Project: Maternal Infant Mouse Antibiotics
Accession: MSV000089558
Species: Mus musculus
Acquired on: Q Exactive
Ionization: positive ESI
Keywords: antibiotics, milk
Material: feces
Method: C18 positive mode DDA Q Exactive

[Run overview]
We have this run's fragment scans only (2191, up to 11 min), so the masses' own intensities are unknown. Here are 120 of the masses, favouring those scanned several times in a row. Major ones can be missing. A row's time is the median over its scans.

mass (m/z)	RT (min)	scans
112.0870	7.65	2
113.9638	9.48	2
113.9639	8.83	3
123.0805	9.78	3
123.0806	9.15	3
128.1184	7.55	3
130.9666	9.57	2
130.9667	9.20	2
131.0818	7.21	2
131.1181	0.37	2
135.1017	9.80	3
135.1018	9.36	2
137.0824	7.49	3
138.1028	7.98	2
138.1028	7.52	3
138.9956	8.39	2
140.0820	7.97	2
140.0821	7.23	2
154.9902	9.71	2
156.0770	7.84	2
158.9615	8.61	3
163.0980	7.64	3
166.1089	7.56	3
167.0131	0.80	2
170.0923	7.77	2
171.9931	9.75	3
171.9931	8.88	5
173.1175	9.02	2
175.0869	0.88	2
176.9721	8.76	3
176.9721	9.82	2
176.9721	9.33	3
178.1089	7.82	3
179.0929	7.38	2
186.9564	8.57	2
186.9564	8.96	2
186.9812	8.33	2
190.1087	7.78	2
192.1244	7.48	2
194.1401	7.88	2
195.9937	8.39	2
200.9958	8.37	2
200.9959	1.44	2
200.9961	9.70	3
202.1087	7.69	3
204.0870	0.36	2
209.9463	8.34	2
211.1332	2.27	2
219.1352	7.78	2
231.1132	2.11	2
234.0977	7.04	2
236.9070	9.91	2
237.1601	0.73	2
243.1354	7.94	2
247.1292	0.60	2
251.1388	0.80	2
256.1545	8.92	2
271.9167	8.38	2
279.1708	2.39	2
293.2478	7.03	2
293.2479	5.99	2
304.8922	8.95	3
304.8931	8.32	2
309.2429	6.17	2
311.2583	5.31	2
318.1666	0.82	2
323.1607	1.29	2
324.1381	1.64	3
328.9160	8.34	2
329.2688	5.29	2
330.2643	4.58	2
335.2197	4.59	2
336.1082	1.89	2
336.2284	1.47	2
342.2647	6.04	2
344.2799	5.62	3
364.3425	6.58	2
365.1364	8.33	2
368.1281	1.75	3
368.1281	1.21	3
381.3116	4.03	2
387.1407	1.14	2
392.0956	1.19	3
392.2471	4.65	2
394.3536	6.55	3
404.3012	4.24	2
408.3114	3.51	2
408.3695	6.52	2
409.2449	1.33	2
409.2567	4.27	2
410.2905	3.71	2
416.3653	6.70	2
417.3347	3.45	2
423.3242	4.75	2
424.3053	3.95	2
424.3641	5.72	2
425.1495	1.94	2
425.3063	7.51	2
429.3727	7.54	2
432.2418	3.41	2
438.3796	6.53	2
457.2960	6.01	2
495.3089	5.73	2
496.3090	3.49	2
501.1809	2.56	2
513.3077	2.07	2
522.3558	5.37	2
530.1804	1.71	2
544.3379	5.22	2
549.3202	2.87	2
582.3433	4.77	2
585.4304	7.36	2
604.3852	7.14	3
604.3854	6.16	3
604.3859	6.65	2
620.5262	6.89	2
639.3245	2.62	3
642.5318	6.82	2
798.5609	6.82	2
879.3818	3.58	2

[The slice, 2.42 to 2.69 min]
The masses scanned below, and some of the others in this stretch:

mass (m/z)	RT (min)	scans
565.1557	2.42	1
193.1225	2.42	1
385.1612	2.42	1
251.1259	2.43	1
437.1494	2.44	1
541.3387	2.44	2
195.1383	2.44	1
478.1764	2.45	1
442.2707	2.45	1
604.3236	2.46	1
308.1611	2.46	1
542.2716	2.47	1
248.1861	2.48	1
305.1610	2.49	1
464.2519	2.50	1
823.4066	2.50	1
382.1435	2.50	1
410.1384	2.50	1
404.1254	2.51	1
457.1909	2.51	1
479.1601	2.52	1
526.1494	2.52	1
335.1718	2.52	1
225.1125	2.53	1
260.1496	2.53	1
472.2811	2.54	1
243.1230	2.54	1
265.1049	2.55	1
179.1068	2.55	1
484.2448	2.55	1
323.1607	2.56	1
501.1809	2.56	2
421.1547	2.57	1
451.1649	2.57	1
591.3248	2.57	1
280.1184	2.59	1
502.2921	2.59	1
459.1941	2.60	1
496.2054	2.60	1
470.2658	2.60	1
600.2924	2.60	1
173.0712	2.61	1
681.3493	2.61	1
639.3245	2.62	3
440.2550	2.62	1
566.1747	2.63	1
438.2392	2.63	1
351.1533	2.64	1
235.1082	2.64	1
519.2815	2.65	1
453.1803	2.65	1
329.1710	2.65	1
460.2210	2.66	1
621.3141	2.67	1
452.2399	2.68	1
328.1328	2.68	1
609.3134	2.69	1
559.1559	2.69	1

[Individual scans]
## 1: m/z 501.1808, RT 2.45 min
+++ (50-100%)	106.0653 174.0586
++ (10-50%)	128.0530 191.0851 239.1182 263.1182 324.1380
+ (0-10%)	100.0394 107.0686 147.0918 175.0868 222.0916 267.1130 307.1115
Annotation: By mass alone: 106.0653 C7H8N+. Candidate ion formulas, none certain: C24H29N4O6S+, score 0.33. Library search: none.

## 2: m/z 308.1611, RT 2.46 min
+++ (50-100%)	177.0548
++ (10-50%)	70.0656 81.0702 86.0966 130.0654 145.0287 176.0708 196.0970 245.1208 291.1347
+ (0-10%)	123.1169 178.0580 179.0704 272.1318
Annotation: Likely formula C15H21N3O4 ([M+H]+, ion C15H22N3O4+). Estimated probability 0.86.
Ranked candidates for C15H21N3O4 [M+H]+:
  COc1cc(C=CC(=O)NCCCCNC(N)=O)ccc1O, p=0.47
  not listed, p=0.53

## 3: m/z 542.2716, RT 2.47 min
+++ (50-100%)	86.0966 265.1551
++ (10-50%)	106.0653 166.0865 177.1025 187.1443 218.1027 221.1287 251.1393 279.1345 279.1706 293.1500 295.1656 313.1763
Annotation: Likely formula C25H39N3O10 ([M+H]+, ion C25H40N3O10+). Estimated probability 0.90. Class: Carboxylic acids and derivatives.
Ranked candidates for C25H39N3O10 [M+H]+:
  CC(C)CC(NC(=O)C(NCC(=O)C(O)C(O)C(O)CO)C(C)O)C(=O)NC(Cc1ccccc1)C(=O)O (in silico), p=0.18
  CCC(C)C(NC(=O)C(NCC(=O)C(O)C(O)C(O)CO)C(C)O)C(=O)NC(Cc1ccccc1)C(=O)O (in silico), p=0.03
  not listed, p=0.79

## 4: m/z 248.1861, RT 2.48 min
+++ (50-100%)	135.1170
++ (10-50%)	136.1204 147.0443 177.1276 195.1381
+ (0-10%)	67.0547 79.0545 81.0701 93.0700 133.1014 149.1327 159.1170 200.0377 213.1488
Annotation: Likely formula C12H22O4 ([M+NH4]+, ion C12H26NO4+). Estimated probability 0.96.

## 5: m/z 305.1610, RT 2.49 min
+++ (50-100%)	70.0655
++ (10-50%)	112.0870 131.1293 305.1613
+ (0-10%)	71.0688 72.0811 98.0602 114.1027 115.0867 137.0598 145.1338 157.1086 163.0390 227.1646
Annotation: Best ion formula, uncertain: C15H21N4O3+. Estimated probability 0.54.
Ranked candidates for C15H20N4O3 [M+H]+:
  COc1cc(C=CC(=O)NC2CCCN2C(=N)N)ccc1O (in silico), p=0.13
  not listed, p=0.87

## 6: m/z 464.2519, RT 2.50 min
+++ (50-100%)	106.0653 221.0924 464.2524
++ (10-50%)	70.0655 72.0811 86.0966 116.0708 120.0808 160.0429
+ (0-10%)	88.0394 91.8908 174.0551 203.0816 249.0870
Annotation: By mass alone: 120.0808 C8H10N+, 116.0708 C5H10NO2+, 106.0653 C7H8N+, 86.0966 C5H12N+, 70.0655 C4H8N+. Commonly read as 86.0966 (leucine or isoleucine immonium), 70.0655 (proline immonium), though other structures fit. Formula: undetermined. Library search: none.

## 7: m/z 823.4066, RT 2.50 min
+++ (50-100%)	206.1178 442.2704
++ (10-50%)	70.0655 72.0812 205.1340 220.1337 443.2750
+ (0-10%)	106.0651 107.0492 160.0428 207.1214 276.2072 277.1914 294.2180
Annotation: By mass alone: 107.0492 C7H7O+, 106.0651 C7H8N+, 72.0812 C4H10N+, 70.0655 C4H8N+. Formula: undetermined. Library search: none.

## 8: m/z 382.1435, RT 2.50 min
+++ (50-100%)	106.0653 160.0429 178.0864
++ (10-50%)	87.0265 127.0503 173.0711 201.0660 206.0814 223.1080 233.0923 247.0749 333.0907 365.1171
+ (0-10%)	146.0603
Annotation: Likely formula C17H23N3O5S ([M+H]+, ion C17H24N3O5S+). Estimated probability 0.80. Class: Carboxylic acids and derivatives.
Ranked candidates for C17H23N3O5S [M+H]+:
  COC(=O)C(NC(=O)C(N)c1ccccc1)C1NC(C(=O)O)C(C)(C)S1 (in silico), p=0.14
  not listed, p=0.86

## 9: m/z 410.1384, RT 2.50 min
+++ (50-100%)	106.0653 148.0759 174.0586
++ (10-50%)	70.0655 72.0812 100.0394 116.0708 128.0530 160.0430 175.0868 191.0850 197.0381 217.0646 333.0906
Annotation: Likely formula C18H23N3O6S ([M+H]+, ion C18H24N3O6S+). Estimated probability 0.96. Class: Carboxylic acids and derivatives.
Ranked candidates for C18H23N3O6S [M+H]+:
  CC(=O)NC(C(=O)NC(C(=O)O)C1NC(C(=O)O)C(C)(C)S1)c1ccccc1 (in silico), p=0.18
  not listed, p=0.82

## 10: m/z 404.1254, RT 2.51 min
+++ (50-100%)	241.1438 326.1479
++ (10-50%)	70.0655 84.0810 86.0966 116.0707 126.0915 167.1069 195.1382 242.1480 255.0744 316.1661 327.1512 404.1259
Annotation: Comes out with scan 8, and the two masses fit one molecule, C17H23N3O5S, as [M+H]+ there and [M+Na]+ here. So this ion is probably C17H23N3NaO5S+.

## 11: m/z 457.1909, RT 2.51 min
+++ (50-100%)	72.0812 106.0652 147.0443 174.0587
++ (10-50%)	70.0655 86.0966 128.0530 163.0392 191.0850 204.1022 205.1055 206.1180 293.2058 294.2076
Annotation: By mass alone: 106.0652 C7H8N+, 86.0966 C5H12N+, 72.0812 C4H10N+, 70.0655 C4H8N+. Commonly read as 86.0966 (leucine or isoleucine immonium), 70.0655 (proline immonium), though other structures fit. Candidate ion formulas, none certain: C23H29N4O4S+, score 0.58. The first would be C23H28N4O4S as [M+H]+. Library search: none.

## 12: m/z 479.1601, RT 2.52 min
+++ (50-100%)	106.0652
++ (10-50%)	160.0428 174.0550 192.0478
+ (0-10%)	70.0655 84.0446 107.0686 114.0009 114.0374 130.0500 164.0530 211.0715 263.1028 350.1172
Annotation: Likely formula C21H26N4O7S ([M+H]+, ion C21H27N4O7S+). Estimated probability 0.98. Class: Peptidomimetics.
Ranked candidates:
  CC1(C)SC2C(NC(=O)C(NC(=O)CCC(N)C(=O)O)c3ccccc3)C(=O)N2C1C(=O)O as [M+H]+ (in silico), p=0.20
  Lenampicillin, Cc1oc(=O)oc1COC(=O)C1N2C(=O)C(NC(=O)C(N)c3ccccc3)C2SC1(C)C as [M+NH4]+, p=0.07
  not listed, p=0.73

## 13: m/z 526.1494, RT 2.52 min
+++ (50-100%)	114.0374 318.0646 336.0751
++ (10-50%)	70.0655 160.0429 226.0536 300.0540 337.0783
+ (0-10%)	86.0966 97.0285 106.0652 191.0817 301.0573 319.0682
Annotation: Best ion formula, uncertain: C22H28N3O10S+. Estimated probability 0.70.

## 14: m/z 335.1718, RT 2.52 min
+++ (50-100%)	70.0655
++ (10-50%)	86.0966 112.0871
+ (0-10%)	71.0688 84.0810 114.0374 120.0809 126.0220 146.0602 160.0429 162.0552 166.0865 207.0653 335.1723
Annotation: Best ion formula, uncertain: C16H23N4O4+. Estimated probability 0.66.

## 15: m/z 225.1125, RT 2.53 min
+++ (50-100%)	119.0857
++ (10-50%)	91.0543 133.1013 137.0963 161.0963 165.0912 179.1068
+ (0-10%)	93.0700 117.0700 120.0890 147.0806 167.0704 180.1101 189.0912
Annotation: Composition C12H17O4+; not identified further. Estimated probability 1.00.

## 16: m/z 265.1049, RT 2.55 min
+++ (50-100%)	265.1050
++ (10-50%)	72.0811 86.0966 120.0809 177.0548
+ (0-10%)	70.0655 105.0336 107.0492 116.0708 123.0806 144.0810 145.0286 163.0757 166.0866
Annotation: By mass alone: 123.0806 C8H11O+, 120.0809 C8H10N+, 116.0708 C5H10NO2+, 86.0966 C5H12N+, 72.0811 C4H10N+. Commonly read as 120.0809 (phenylalanine immonium), 86.0966 (leucine or isoleucine immonium), though other structures fit. Formula: undetermined. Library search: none.

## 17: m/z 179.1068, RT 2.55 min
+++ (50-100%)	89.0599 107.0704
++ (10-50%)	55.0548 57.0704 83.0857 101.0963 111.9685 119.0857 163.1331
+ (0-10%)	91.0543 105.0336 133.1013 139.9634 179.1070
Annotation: Precursor loses C2H4O2 to 119.0857. Likely formula C11H14O2 ([M+H]+, ion C11H15O2+). Estimated probability 0.87.

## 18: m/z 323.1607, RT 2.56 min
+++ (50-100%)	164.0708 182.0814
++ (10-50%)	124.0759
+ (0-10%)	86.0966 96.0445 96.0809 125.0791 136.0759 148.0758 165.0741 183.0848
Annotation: Best ion formula, uncertain: C16H23N2O5+. Estimated probability 0.51.

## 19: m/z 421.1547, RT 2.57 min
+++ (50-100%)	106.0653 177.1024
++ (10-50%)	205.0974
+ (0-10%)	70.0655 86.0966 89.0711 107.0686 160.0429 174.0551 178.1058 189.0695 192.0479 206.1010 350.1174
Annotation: [M+H]+ of C19H24N4O5S; a weak lead is CC(N)C(=O)NC(C(=O)NC1C(=O)N2C1SC(C)(C)C2C(=O)O)c1ccccc1 or something close to it. Estimated probability 0.56. Class: Peptidomimetics.

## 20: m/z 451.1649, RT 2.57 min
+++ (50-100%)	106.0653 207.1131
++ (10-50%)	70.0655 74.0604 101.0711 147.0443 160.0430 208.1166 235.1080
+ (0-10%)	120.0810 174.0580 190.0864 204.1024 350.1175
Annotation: [M+H]+ of C20H26N4O6S; a weak lead is CC(O)C(N)C(=O)NC(C(=O)NC1C(=O)N2C1SC(C)(C)C2C(=O)O)c1ccccc1 or something close to it. Estimated probability 0.60. Class: Peptidomimetics.

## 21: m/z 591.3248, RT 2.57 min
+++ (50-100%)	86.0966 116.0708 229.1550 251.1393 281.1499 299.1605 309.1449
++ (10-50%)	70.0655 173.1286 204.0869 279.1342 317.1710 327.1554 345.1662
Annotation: Likely formula C26H46N4O11 ([M+H]+, ion C26H47N4O11+). Estimated probability 0.76.

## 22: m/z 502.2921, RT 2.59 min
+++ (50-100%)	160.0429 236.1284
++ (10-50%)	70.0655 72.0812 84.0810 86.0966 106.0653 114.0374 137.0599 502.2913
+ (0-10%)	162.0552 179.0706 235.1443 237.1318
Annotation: Likely formula C27H39N3O6 ([M+H]+, ion C27H40N3O6+). Estimated probability 0.92. Class: Phenols.
Ranked candidates for C27H39N3O6 [M+H]+:
  COc1cc(CCC(=O)NCCCCNCCCNC(=O)CCc2ccc(O)c(OC)c2)ccc1O (in silico), p=0.06
  COc1cc(CCC(=O)NCCCN(CCCCN)C(=O)CCc2ccc(O)c(OC)c2)ccc1O (in silico), p=0.05
  not listed, p=0.89

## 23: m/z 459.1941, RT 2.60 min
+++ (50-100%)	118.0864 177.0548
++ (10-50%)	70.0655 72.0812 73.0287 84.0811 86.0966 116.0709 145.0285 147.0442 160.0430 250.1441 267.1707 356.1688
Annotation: By mass alone: 118.0864 C5H12NO2+, 116.0709 C5H10NO2+, 86.0966 C5H12N+, 72.0812 C4H10N+, 70.0655 C4H8N+. Commonly read as 86.0966 (leucine or isoleucine immonium), 70.0655 (proline immonium), though other structures fit. Formula: undetermined. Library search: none.

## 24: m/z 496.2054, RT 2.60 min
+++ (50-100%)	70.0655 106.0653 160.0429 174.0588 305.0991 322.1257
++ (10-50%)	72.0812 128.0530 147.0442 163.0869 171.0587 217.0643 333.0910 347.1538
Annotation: By mass alone: 106.0653 C7H8N+, 72.0812 C4H10N+, 70.0655 C4H8N+. Commonly read as 70.0655 (proline immonium), though other structures fit. Formula: undetermined. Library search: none.

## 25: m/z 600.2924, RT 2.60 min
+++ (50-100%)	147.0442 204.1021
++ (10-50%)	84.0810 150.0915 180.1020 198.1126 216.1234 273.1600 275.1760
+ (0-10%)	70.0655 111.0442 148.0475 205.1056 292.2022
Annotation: Likely formula C31H41N3O9 ([M+H]+, ion C31H42N3O9+). Estimated probability 0.87.

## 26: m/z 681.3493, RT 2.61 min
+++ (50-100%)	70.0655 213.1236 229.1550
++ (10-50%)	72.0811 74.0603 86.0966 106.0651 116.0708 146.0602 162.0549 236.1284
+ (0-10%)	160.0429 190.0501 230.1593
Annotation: By mass alone: 116.0708 C5H10NO2+, 106.0651 C7H8N+, 86.0966 C5H12N+, 72.0811 C4H10N+, 70.0655 C4H8N+. Commonly read as 86.0966 (leucine or isoleucine immonium), 70.0655 (proline immonium), though other structures fit. Formula: undetermined. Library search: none.

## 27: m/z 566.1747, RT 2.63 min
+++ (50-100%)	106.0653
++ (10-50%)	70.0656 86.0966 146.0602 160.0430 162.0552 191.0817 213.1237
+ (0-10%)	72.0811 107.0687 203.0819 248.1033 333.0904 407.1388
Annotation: Likely formula C24H31N5O7S2 ([M+H]+, ion C24H32N5O7S2+). Estimated probability 0.74.
Ranked candidates for C24H31N5O7S2 [M+H]+:
  CC1(C)SC(C(NC(=O)C(N)c2ccccc2)C(=O)NC2C(=O)N3C2SC(C)(C)C3C(=O)O)NC1C(=O)O (in silico), p=0.13
  not listed, p=0.87

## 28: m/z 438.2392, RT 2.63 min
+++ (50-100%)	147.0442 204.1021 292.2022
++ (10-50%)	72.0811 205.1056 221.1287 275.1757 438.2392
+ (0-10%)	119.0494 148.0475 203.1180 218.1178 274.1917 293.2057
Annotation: [M+H]+, C25H31N3O4, C(CCCNC(=O)C=Cc1ccc(O)cc1)NCCCNC(=O)C=Cc1ccc(O)cc1, Dicoumaroyl Spermidine [level 2]. Class: Benzene and substituted derivatives.

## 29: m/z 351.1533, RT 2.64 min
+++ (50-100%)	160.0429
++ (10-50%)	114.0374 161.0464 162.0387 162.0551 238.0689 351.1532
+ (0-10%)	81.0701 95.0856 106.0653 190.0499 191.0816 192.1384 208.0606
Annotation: Best ion formula, uncertain: C15H24N2NaO6+. Another ion of the same compound would help confirm this. Some main peaks are unassigned, so the spectrum may be mixed.

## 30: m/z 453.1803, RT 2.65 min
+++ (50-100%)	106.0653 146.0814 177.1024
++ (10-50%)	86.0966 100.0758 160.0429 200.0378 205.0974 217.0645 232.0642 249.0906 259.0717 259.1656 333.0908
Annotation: By mass alone: 146.0814 C6H12NO3+, 106.0653 C7H8N+, 100.0758 C5H10NO+, 86.0966 C5H12N+. Commonly read as 86.0966 (leucine or isoleucine immonium), though other structures fit. Candidate ion formulas, none certain: C20H29N4O6S+, score 0.20. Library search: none.

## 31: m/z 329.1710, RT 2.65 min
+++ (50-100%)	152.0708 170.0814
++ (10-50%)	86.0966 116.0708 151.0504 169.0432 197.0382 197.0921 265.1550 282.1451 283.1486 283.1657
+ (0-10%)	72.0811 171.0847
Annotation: Precursor loses CH2O2 to 283.1657, CH2O2 + H2O to 265.1550. Likely formula C15H24N2O6 ([M+H]+, ion C15H25N2O6+). Estimated probability 0.85. Class: Carboxylic acids and derivatives.

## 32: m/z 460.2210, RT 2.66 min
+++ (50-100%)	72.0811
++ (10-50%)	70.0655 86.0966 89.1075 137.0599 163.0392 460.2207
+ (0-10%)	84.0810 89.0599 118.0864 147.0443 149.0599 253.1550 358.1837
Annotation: Comes out with scan 28, and the two masses fit one molecule, C25H31N3O4, as [M+H]+ there and [M+Na]+ here. That would make the ion C25H31N3NaO4+.

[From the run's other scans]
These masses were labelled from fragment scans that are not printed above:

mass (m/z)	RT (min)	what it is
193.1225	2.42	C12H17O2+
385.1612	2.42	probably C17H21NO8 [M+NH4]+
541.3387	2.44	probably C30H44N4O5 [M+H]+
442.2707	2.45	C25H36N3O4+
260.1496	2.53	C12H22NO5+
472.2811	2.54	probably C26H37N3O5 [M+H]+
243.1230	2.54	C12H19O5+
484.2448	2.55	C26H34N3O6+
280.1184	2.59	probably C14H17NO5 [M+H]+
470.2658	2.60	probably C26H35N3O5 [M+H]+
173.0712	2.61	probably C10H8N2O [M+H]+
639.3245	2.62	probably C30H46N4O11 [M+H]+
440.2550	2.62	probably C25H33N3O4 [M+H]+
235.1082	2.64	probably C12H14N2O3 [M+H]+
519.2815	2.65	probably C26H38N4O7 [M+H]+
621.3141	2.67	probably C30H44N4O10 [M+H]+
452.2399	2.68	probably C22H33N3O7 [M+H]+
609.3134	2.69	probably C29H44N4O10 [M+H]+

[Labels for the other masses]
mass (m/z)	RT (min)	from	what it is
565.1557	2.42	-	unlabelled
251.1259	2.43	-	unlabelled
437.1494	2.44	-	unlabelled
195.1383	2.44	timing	probably [M+H-2H2O]+ of the molecule that gives 248.1861 (C12H22O4)
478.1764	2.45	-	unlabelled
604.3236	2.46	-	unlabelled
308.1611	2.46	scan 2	probably C15H21N3O4 [M+H]+
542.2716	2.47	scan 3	probably C25H39N3O10 [M+H]+
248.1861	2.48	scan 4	probably C12H22O4 [M+NH4]+
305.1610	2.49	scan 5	tentatively C15H21N4O3+
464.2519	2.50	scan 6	unlabelled
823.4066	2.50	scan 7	unlabelled
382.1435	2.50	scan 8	probably C17H23N3O5S [M+H]+
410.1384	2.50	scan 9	probably C18H23N3O6S [M+H]+
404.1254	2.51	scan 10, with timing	probably [M+Na]+ of the molecule that gives 382.1435 (C17H23N3O5S)
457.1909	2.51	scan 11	unlabelled
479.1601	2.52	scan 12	probably C21H26N4O7S [M+H]+
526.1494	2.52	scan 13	tentatively C22H28N3O10S+
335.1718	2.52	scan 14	tentatively C16H23N4O4+
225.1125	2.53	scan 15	C12H17O4+
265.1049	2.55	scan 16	unlabelled
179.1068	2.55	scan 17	probably C11H14O2 [M+H]+
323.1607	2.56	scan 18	tentatively C16H23N2O5+
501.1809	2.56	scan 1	unlabelled
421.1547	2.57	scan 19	tentatively CC(N)C(=O)NC(C(=O)NC1C(=O)N2C1SC(C)(C)C2C(=O)O)c1ccccc1 or an isomer, C19H24N4O5S [M+H]+
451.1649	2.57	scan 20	tentatively CC(O)C(N)C(=O)NC(C(=O)NC1C(=O)N2C1SC(C)(C)C2C(=O)O)c1ccccc1 or an isomer, C20H26N4O6S [M+H]+
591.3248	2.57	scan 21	probably C26H46N4O11 [M+H]+
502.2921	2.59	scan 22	probably C27H39N3O6 [M+H]+
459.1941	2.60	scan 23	unlabelled
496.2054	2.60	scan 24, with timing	probably [M+2Na-H]+ of the molecule that gives 452.2399 (C22H33N3O7)
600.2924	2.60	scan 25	probably C31H41N3O9 [M+H]+
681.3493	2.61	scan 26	unlabelled
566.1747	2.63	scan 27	probably C24H31N5O7S2 [M+H]+
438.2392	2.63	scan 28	putatively Dicoumaroyl Spermidine, C25H31N3O4 [M+H]+
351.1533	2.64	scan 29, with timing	probably [M+Na]+ of the molecule that gives 329.1710 (C15H24N2O6)
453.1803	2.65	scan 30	unlabelled
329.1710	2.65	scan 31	probably C15H24N2O6 [M+H]+
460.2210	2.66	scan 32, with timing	probably [M+Na]+ of the molecule that gives 438.2392 (putatively Dicoumaroyl Spermidine)
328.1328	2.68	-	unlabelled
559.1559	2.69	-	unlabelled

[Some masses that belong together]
- At 2.48 min, 2 masses probably come from one molecule, C12H22O4: 248.1861 [M+NH4]+ and 195.1383 [M+H-2H2O]+.
- At 2.50 min, 2 masses probably come from one molecule, C17H23N3O5S: 382.1435 [M+H]+ and 404.1254 [M+Na]+.
- At 2.63 min, 2 masses probably come from one molecule, putatively Dicoumaroyl Spermidine (C25H31N3O4): 438.2392 [M+H]+ and 460.2210 [M+Na]+.
- At 2.65 min, 2 masses probably come from one molecule, C15H24N2O6: 329.1710 [M+H]+ and 351.1533 [M+Na]+.
- At 2.68 min, 2 masses probably come from one molecule, C22H33N3O7: 452.2399 [M+H]+ and 496.2054 [M+2Na-H]+.